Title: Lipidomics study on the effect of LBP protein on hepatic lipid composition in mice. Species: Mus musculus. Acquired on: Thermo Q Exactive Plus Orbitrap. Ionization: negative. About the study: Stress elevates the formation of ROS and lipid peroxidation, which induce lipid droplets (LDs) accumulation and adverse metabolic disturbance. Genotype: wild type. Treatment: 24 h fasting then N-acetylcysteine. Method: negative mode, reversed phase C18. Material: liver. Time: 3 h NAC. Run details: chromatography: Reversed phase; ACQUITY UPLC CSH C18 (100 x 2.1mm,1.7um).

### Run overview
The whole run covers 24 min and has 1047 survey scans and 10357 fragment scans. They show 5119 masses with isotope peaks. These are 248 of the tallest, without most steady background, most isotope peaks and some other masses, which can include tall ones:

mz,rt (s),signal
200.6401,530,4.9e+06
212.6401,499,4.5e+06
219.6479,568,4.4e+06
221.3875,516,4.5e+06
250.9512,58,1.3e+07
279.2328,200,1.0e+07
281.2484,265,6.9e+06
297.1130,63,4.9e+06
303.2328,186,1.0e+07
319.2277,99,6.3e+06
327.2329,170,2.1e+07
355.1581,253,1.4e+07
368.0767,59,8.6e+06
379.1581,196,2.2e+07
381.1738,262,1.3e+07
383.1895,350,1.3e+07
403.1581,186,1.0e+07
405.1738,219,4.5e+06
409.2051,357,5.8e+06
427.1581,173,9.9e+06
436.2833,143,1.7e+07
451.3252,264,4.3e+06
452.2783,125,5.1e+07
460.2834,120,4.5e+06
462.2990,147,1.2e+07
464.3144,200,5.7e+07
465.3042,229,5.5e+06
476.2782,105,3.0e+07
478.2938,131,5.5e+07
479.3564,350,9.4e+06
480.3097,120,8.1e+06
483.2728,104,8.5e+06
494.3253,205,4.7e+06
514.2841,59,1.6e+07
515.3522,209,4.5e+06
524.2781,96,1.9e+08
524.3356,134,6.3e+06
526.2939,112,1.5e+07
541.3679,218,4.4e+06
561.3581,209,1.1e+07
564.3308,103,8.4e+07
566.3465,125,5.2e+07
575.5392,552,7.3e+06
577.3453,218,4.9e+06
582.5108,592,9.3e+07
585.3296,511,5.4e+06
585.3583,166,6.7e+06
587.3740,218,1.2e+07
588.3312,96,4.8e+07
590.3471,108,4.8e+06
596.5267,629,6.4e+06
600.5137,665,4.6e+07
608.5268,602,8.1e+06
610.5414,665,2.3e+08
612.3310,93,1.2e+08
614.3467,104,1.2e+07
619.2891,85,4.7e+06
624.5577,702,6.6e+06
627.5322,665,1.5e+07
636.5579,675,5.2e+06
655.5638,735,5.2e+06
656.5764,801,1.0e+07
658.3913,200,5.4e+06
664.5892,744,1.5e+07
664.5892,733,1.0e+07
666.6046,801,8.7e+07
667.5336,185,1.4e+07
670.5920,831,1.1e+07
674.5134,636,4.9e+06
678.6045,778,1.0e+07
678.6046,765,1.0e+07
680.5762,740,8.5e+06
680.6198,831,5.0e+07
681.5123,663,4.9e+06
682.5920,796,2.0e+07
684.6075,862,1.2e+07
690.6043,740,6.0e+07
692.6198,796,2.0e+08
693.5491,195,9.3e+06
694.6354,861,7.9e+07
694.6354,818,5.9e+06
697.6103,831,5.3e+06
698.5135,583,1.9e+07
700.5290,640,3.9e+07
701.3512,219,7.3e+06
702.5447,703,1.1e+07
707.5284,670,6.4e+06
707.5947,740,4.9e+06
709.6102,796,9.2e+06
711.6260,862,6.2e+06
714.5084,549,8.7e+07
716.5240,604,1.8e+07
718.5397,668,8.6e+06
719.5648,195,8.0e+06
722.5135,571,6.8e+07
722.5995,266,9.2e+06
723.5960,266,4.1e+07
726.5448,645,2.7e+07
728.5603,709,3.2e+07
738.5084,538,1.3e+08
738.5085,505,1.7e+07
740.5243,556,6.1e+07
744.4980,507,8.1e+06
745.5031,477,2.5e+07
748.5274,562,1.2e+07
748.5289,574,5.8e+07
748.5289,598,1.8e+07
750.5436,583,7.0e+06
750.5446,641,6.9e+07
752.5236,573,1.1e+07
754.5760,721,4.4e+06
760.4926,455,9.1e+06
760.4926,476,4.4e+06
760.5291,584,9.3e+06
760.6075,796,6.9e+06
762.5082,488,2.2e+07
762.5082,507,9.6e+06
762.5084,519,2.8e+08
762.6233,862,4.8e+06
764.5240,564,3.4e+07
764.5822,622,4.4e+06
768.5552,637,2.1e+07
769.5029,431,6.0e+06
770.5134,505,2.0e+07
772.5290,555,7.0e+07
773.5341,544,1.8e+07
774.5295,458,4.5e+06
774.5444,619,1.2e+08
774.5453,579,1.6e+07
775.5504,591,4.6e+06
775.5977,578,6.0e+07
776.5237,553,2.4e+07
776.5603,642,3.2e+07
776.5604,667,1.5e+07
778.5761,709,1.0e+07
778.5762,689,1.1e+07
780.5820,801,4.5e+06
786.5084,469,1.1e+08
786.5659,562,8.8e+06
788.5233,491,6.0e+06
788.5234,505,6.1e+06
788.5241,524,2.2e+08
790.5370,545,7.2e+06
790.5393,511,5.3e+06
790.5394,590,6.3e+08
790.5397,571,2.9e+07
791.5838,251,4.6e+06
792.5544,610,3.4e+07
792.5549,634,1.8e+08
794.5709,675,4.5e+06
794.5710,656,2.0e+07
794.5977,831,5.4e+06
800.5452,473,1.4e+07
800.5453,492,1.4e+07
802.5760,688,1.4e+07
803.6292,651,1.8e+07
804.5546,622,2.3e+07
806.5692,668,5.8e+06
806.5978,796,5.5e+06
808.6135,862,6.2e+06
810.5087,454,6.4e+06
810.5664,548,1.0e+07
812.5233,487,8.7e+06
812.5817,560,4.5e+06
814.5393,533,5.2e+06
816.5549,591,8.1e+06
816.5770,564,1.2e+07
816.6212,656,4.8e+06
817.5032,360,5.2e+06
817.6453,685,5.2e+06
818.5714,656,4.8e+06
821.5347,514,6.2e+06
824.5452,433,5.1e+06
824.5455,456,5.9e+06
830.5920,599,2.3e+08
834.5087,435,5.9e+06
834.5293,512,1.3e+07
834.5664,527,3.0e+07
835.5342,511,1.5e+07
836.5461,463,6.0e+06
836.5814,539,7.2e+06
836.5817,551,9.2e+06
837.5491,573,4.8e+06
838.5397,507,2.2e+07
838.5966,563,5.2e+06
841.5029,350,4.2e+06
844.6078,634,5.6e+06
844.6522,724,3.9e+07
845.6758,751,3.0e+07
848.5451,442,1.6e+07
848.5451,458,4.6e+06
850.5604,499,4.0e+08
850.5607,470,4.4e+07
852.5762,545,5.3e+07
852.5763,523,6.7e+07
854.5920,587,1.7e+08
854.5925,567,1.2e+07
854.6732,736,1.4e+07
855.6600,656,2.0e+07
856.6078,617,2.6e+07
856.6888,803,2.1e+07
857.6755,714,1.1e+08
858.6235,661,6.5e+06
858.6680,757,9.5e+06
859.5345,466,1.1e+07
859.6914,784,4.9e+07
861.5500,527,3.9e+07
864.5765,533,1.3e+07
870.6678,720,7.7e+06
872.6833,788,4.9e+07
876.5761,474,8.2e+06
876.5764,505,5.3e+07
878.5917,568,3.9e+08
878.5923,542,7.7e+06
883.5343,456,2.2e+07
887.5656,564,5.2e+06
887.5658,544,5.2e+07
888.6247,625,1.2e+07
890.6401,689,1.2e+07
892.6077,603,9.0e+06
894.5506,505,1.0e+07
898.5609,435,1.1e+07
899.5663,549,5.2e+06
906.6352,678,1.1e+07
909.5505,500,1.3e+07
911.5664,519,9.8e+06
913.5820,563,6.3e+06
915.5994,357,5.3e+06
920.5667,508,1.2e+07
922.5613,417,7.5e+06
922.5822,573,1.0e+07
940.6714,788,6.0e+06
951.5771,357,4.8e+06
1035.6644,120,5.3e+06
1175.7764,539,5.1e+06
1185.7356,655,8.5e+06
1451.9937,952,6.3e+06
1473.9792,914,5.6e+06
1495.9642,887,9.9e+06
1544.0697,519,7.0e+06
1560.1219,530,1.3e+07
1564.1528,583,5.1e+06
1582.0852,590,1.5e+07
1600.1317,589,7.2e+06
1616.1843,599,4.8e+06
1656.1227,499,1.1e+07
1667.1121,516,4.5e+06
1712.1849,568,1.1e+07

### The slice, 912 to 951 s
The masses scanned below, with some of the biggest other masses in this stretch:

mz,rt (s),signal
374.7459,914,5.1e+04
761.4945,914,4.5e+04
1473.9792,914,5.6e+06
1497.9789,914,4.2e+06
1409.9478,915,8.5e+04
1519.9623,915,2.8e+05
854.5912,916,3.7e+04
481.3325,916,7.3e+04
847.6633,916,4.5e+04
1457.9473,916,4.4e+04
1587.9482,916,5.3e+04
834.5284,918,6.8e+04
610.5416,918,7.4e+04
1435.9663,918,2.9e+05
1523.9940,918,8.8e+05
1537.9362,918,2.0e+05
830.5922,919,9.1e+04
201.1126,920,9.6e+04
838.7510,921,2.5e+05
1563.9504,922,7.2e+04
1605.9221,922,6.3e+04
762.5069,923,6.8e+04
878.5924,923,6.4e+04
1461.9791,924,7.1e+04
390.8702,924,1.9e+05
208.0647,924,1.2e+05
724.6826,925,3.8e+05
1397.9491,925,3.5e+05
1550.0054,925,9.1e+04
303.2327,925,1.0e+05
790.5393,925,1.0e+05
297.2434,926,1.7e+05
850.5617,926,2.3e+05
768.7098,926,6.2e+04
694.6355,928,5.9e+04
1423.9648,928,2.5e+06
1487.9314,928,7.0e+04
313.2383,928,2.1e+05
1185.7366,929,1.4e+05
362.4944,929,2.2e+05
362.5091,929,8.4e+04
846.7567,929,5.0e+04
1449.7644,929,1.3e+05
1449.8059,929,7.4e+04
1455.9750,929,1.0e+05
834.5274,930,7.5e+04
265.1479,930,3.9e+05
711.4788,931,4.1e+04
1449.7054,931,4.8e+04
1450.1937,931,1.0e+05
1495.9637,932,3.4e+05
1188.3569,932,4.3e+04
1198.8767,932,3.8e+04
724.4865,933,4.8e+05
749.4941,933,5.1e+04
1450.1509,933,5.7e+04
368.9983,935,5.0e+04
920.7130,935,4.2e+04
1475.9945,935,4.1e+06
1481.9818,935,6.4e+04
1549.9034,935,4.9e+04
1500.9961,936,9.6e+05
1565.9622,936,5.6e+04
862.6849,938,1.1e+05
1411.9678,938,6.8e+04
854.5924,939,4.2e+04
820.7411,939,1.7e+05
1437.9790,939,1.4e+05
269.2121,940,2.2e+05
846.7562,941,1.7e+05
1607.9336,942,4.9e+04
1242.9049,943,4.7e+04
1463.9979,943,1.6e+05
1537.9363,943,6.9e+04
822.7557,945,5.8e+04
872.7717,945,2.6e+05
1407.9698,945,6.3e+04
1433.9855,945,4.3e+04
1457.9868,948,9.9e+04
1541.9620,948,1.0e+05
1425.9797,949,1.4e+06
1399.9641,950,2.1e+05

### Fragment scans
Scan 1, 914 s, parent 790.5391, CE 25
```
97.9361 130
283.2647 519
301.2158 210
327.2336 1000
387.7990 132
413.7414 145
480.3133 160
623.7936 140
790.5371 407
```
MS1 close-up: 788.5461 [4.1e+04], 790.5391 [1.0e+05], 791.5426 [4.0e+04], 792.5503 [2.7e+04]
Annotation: C45H77NO8P-; most likely C45H78NO8P as [M-H]-. No structure assigned. Class: Glycerophospholipids.
Annotated peaks: 790.5371: precursor; 327.2336: C22H31O2-; 283.2647: C18H35O2-

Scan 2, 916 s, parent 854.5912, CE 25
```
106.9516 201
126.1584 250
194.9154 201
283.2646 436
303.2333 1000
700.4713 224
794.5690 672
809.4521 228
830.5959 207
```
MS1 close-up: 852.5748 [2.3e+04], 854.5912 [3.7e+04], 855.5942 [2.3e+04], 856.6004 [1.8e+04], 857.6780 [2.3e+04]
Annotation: [M+HCOO]- of PC 18:0_20:4, C46H84NO8P (rule-based lipid annotation).
Annotated peaks: 794.5690: C45H81NO8P- loss of C2H4O2; 303.2333: C20H31O2-; 283.2646: C18H35O2-

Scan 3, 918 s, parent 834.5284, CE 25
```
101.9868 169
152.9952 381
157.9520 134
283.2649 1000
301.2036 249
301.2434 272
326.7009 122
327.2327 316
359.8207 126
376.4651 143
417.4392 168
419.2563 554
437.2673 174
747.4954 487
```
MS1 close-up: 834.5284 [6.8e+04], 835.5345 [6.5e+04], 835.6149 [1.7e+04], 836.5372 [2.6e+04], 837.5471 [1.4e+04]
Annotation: Level 3: PS 18:0_22:6 | C46H78NO10P | [M-H]-.
Annotated peaks: 747.4954: C43H72O8P- loss of C3H5NO2; 437.2673: C21H42O7P-; 419.2563: C21H40O6P-; 327.2327: C22H31O2-; 301.2036: C19H27NO2-•; 283.2649: C18H35O2-; 152.9952: C3H6O5P-

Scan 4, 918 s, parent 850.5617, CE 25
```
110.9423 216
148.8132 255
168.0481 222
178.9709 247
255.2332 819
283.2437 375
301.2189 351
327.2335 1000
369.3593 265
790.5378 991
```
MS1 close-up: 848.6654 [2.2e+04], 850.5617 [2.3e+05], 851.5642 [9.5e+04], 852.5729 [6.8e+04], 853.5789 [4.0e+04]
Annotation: The fragments point to phosphatidylcholine: PC 16:0_22:6, C46H80NO8P, [M+HCOO]-. Chain lengths come from the fragments; sn-positions and double-bond positions are open.
Annotated peaks: 790.5378: C45H77NO8P- loss of C2H4O2; 327.2335: C22H31O2-; 283.2437: C21H31-; 255.2332: C16H31O2-

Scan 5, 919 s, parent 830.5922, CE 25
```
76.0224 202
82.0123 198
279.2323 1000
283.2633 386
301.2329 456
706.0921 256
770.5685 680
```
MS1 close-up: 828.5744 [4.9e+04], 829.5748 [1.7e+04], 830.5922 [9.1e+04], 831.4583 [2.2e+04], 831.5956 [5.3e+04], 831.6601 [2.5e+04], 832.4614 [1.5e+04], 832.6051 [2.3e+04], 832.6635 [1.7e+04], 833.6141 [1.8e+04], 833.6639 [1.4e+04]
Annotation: Fragments are those of a phosphatidylcholine. Mass fits PC 18:0_18:2, C44H84NO8P, as [M+HCOO]-.
Annotated peaks: 770.5685: C43H81NO8P- loss of C2H4O2; 283.2633: C18H35O2-; 279.2323: C18H31O2-

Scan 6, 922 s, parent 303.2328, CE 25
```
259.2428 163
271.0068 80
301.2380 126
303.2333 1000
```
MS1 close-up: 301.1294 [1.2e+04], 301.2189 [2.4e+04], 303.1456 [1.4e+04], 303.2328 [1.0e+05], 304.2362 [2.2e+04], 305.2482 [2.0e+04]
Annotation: Best ion formula, uncertain: C20H31O2-. May be an in-source fragment.

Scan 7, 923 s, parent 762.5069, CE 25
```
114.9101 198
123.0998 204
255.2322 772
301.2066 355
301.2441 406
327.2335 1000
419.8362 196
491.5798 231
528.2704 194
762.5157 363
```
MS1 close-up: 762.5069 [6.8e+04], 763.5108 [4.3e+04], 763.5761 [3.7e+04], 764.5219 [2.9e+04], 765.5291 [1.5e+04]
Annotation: The ion is C43H73NO8P-. A better scan would help confirm this.

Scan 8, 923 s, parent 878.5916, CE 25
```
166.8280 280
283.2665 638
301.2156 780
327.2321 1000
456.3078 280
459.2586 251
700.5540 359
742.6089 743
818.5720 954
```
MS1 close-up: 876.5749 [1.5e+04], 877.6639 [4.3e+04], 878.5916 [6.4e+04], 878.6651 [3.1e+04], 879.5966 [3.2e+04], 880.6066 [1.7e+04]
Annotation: C49H85NO10P-; most likely C48H84NO8P as [M+HCOO]-. No structure assigned. Class: Glycerophospholipids.
Annotated peaks: 818.5720: C47H81NO8P- loss of C2H4O2; 742.6089: C47H82O6-•; 700.5540: C44H77O4P-•; 456.3078: C21H47NO7P-; 327.2321: C22H31O2-

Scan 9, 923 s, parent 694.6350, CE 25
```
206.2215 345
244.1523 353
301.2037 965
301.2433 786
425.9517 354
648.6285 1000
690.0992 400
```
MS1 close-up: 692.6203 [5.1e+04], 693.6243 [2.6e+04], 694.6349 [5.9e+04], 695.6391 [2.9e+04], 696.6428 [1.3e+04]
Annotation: The ion is C43H84NO5-.

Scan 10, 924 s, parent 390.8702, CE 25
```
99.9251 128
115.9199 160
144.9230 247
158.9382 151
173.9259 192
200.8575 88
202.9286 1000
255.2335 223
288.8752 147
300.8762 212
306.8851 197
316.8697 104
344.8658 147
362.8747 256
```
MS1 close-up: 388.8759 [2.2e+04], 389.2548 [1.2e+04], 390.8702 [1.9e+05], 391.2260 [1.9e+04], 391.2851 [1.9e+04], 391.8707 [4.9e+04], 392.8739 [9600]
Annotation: Reads as inorganic or metal-containing ion.

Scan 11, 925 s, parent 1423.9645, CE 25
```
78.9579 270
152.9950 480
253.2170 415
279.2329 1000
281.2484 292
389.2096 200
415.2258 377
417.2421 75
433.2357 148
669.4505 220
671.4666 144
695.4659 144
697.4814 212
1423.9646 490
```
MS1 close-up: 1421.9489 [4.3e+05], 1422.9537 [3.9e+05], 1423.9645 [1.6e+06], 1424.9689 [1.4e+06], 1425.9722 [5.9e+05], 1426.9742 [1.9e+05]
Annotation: Best ion formula, uncertain: C79H141O17P2-.
Annotated peaks: 1423.9646: precursor; 433.2357: C21H38O7P-; 417.2421: C28H33O3-; 415.2258: C21H36O6P-; 389.2096: C19H34O6P-; 281.2484: C18H33O2-; 279.2329: C18H31O2-; 253.2170: C16H29O2-; 152.9950: C3H6O5P-

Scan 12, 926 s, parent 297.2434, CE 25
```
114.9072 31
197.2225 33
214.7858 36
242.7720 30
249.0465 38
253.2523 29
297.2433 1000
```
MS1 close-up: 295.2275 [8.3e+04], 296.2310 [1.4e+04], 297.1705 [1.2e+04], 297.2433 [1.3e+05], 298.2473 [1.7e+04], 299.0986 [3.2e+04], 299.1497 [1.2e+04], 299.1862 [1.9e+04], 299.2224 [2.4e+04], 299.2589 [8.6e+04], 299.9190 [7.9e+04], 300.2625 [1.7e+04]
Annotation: Best ion formula, uncertain: C18H33O3-. A better scan would help confirm this.

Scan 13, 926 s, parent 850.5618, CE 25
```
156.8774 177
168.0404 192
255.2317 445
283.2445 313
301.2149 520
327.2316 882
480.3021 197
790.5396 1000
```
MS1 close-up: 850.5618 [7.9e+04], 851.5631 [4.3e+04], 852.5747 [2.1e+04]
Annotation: PC 16:0_22:6, C46H80NO8P, [M+HCOO]-; phosphatidylcholine by its class-specific fragments.
Annotated peaks: 790.5396: C45H77NO8P- loss of C2H4O2

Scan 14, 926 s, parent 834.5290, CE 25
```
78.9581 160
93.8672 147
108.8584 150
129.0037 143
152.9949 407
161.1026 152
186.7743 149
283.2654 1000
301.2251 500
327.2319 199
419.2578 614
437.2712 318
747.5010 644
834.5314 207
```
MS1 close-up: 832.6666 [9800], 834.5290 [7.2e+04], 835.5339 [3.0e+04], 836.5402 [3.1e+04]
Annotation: The ion is C46H77NO10P-.

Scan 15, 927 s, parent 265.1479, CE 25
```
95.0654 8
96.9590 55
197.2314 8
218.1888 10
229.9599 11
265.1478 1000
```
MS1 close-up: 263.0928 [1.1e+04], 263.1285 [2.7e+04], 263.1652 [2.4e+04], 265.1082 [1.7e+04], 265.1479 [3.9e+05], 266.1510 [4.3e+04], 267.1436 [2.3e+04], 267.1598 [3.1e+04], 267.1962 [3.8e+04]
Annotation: Best ion formula, uncertain: C12H25O4S-.
Annotated peaks: 265.1478: precursor; 96.9590: HO4S-
Possible structures for C12H26O4S [M-H]- (probability): Dodecyl sulfate, CCCCCCCCCCCCOS(=O)(=O)O 27%; none of these 73%

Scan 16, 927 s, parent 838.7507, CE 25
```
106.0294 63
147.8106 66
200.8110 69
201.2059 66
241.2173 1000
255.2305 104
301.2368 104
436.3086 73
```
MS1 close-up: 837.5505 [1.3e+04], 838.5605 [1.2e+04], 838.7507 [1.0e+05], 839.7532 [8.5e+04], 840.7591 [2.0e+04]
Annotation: C51H100NO7-; most likely C50H99NO5 as [M+HCOO]-. No structure assigned. Class: Fatty Acyls. A better scan would help confirm this.
Annotated peaks: 241.2173: C15H29O2-; 106.0294: C6H4NO-
Possible structures for C50H99NO5 [M+HCOO]- (probability): CCCCCCCCCCCCCCCC(O)C(CO)NC(=O)CC(CCCCCCCCCCCCCC)OC(=O)CCCCCCCCCCCCCC 17%; CCCCCCCCCCCCCCCC(CC(=O)NC(CO)C(O)CCCCCCCCCCCCCC)OC(=O)CCCCCCCCCCCCCC 6%; CCCCCCCCCCCCCCCCC(O)C(CO)NC(=O)CC(CCCCCCCCCCCCC)OC(=O)CCCCCCCCCCCCCC 5%; none of these 72%

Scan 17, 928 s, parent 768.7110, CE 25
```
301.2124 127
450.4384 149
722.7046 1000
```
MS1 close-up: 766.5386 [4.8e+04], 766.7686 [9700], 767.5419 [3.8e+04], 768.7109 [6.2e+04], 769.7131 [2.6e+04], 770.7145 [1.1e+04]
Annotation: Best ion formula, uncertain: C47H94NO6-.
Annotated peaks: 722.7046: C46H92NO4- loss of CH2O2

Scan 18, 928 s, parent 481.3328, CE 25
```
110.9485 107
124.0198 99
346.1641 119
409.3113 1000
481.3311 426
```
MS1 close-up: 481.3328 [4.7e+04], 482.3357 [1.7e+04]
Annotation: Best ion formula, uncertain: C31H45O4-. Class: Prenol lipids.
Annotated peaks: 481.3311: precursor; 409.3113: C28H41O2- loss of C3H4O2
Possible structures for C31H46O4 [M-H]- (probability): Poricoic acid C, C=C(CCC(C(=O)O)C1CCC2(C)C3=CCC(C(=C)C)C(C)(CCC(=O)O)C3=CCC12C)C(C)C 27%; none of these 73%

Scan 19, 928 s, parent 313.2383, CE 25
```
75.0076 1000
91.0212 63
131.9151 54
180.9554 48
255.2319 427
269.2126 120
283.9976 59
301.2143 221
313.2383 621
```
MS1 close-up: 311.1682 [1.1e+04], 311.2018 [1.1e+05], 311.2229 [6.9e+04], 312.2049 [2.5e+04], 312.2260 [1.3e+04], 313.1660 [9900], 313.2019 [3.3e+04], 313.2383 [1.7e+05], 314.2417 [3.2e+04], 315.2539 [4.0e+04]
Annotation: C18H33O4-; most likely C18H34O4 as [M-H]-. No structure assigned.

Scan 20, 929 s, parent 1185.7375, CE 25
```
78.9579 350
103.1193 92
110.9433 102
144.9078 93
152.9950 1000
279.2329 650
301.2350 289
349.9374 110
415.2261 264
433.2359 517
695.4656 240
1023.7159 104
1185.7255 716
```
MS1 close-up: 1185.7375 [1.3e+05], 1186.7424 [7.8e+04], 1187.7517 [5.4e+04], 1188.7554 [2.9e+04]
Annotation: C63H111O16P2-; most likely C63H112O16P2 as [M-H]-. No structure assigned. Class: Glycerophospholipids.
Annotated peaks: 1185.7255: precursor; 695.4656: C39H68O8P-; 433.2359: C21H38O7P-; 415.2261: C21H36O6P-; 279.2329: C18H31O2-; 152.9950: C3H6O5P-
Possible structures for C63H112O16P2 [M-H]- (probability): CCCCCC=CCC=CCCCCCCCC(=O)OCC(O)COP(=O)(O)OCC(O)COP(=O)(O)OCC(COC(=O)CCCCCCCC=CCC=CCCCCC)OC(=O)CCCCCCCC=CCC=CCCCCC 43%; 1,2,2'-trilinoleoyl-,1'-monolysocardiolipin, CCCCCC=CCC=CCCCCCCCC(=O)OCC(COP(=O)(O)OCC(O)COP(=O)(O)OCC(CO)OC(=O)CCCCCCCC=CCC=CCCCCC)OC(=O)CCCCCCCC=CCC=CCCCCC 15%; none of these 42%

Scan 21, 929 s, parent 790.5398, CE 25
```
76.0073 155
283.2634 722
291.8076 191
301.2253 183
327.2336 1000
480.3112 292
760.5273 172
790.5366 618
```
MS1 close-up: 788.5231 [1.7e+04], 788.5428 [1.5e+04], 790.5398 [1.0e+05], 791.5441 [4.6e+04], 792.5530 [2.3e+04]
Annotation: C45H77NO8P-; most likely C45H78NO8P as [M-H]-. No structure assigned. Class: Glycerophospholipids.
Annotated peaks: 790.5366: precursor; 760.5273: C44H75NO7P- loss of CH2O; 480.3112: C30H42NO4-; 283.2634: C18H35O2-

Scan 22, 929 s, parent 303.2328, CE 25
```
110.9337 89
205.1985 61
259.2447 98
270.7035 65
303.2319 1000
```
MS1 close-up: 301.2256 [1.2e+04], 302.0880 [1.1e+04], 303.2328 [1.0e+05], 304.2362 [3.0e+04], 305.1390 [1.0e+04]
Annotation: Best ion formula, uncertain: C20H31O2-. A better scan would help confirm this.

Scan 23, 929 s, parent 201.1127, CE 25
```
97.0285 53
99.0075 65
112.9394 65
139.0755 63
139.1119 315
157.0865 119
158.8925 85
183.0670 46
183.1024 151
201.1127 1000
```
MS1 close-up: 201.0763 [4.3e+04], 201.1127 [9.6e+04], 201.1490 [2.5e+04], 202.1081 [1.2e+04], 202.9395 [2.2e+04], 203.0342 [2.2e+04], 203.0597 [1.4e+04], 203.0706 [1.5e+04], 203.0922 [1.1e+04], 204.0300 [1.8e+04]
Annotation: Precursor loses H2O to 183.1024.

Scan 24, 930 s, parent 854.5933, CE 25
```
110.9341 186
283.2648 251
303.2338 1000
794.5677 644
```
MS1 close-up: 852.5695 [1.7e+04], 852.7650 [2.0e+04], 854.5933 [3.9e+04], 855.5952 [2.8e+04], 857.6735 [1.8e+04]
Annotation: [M+HCOO]- of PC 38:4, C46H84NO8P.
Annotated peaks: 794.5677: C45H81NO8P- loss of C2H4O2; 283.2648: C18H35O2-

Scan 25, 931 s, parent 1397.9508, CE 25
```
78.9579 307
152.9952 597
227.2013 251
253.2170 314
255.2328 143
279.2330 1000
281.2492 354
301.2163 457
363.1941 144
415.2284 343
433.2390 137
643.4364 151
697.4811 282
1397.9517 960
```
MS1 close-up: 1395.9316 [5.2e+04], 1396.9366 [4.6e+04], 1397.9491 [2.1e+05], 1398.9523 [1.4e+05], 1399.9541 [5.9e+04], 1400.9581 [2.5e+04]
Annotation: A weak lead: CL 68:5, C77H140O17P2, [M-H]-.
Annotated peaks: 1397.9517: precursor; 433.2390: C28H33O4-; 415.2284: C28H31O3-; 363.1941: C17H32O6P-; 301.2163: C20H29O2-; 281.2492: C18H33O2-; 279.2330: C18H31O2-; 255.2328: C16H31O2-; 253.2170: C16H29O2-; 227.2013: C14H27O2-; 152.9952: C3H6O5P-

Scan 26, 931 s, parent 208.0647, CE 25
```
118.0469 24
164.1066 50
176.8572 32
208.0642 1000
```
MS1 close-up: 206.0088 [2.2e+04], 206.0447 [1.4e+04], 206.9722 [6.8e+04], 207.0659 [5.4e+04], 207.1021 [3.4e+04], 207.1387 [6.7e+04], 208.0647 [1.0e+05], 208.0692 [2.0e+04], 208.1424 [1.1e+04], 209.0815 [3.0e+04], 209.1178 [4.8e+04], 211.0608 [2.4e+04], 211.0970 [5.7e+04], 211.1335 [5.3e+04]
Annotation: Best ion formula, uncertain: C7H14NO4S-. A better scan would help confirm this.

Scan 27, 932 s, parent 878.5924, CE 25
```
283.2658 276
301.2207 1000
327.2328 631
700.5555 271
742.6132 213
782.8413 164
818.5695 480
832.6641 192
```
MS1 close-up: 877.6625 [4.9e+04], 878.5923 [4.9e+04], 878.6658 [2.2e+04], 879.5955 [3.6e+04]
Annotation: The ion is C49H85NO10P-.

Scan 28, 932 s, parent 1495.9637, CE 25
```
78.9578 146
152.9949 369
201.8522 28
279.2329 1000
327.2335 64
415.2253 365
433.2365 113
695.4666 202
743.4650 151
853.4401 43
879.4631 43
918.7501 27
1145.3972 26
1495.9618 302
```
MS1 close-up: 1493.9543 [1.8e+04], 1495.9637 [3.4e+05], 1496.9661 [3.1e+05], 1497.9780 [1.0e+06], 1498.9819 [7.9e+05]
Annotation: C85H141O17P2-; most likely C85H142O17P2 as [M-H]-. No structure assigned. Class: Glycerophospholipids.
Annotated peaks: 1495.9618: precursor; 433.2365: C21H38O7P-; 415.2253: C21H36O6P-; 327.2335: C22H31O2-; 279.2329: C18H31O2-; 152.9949: C3H6O5P-

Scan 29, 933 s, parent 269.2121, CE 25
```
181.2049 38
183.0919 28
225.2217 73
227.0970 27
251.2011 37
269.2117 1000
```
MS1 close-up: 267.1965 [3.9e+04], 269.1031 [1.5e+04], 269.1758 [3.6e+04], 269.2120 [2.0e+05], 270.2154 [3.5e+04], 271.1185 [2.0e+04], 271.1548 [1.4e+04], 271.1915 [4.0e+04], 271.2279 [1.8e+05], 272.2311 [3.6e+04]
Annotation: The ion is C16H29O3-.
Annotated peaks: 269.2117: precursor; 251.2011: C16H27O2- loss of H2O; 225.2217: C15H29O- loss of CO2

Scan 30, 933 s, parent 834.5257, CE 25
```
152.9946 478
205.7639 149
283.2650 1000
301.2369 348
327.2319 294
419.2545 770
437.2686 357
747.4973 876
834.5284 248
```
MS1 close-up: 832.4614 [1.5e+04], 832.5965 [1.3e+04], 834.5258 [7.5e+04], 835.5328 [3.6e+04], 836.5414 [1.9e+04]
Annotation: C46H77NO10P-; most likely C46H78NO10P as [M-H]-. No structure assigned. Class: Glycerophospholipids.
Annotated peaks: 834.5284: precursor; 747.4973: C43H72O8P- loss of C3H5NO2; 437.2686: C28H37O4-; 327.2319: C22H31O2-; 283.2650: C18H35O2-

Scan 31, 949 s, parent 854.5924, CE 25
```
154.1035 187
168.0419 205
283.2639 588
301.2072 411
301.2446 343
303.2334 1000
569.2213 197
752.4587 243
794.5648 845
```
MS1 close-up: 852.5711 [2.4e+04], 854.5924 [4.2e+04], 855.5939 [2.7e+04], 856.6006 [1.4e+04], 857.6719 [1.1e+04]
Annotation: The ion is C47H85NO10P-. A better scan would help confirm this.

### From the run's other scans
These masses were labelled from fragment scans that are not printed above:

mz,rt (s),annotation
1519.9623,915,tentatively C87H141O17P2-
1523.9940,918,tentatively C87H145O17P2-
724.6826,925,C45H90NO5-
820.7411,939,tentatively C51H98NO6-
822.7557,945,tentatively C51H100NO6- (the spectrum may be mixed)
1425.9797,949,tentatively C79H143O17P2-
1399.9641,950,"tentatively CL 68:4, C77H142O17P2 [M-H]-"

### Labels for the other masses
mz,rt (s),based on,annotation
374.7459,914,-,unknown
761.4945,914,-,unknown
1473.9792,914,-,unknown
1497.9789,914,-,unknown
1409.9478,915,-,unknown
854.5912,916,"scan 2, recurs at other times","PC 18:0_20:4, C46H84NO8P [M+HCOO]- (perhaps background, or a peak's tail)"
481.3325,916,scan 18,tentatively C31H45O4-
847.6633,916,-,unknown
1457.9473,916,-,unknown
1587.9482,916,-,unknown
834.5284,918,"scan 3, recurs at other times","PS 18:0_22:6, C46H78NO10P [M-H]- (perhaps background, or a peak's tail)"
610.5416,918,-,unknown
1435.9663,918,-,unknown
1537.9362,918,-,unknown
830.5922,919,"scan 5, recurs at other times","PC 18:0_18:2, C44H84NO8P [M+HCOO]- (perhaps background, or a peak's tail)"
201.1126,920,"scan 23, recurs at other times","unknown (perhaps background, or a peak's tail)"
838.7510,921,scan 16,probably C50H99NO5 [M+HCOO]-
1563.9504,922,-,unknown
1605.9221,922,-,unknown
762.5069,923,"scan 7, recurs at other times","probably C43H73NO8P- (perhaps background, or a peak's tail)"
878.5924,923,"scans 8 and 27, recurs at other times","probably C48H84NO8P [M+HCOO]- (perhaps background, or a peak's tail)"
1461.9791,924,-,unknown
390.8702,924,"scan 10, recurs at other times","probably an inorganic or metal-containing ion (perhaps background, or a peak's tail)"
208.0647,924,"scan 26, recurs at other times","tentatively C7H14NO4S- (perhaps background, or a peak's tail)"
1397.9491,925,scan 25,"tentatively CL 68:5, C77H140O17P2 [M-H]-"
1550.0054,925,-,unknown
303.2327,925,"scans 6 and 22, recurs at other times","tentatively C20H31O2- (perhaps background, or a peak's tail)"
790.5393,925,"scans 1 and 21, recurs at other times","probably C45H78NO8P [M-H]- (perhaps background, or a peak's tail)"
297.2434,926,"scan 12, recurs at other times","tentatively C18H33O3- (perhaps background, or a peak's tail)"
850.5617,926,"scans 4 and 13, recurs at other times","PC 16:0_22:6, C46H80NO8P [M+HCOO]- (perhaps background, or a peak's tail)"
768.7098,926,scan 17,tentatively C47H94NO6-
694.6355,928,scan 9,probably C43H84NO5-
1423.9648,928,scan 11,tentatively C79H141O17P2-
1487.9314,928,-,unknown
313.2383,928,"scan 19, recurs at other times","probably C18H34O4 [M-H]- (perhaps background, or a peak's tail)"
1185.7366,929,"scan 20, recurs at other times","probably C63H112O16P2 [M-H]- (perhaps background, or a peak's tail)"
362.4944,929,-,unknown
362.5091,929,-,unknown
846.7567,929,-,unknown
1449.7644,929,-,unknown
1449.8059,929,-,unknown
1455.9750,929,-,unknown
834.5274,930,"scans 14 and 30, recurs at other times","probably C46H78NO10P [M-H]- (perhaps background, or a peak's tail)"
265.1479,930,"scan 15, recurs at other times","tentatively C12H25O4S- (perhaps background, or a peak's tail)"
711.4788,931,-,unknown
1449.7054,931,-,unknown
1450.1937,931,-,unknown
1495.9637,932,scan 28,probably C85H142O17P2 [M-H]-
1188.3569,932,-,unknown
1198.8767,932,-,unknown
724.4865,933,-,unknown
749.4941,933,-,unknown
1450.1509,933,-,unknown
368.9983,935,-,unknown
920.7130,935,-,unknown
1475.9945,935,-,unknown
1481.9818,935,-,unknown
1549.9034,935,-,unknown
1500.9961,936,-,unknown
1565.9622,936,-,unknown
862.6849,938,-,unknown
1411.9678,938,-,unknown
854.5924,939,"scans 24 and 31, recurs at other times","PC 38:4, C46H84NO8P [M+HCOO]- (perhaps background, or a peak's tail)"
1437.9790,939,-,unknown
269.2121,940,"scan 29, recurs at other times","C16H29O3- (perhaps background, or a peak's tail)"
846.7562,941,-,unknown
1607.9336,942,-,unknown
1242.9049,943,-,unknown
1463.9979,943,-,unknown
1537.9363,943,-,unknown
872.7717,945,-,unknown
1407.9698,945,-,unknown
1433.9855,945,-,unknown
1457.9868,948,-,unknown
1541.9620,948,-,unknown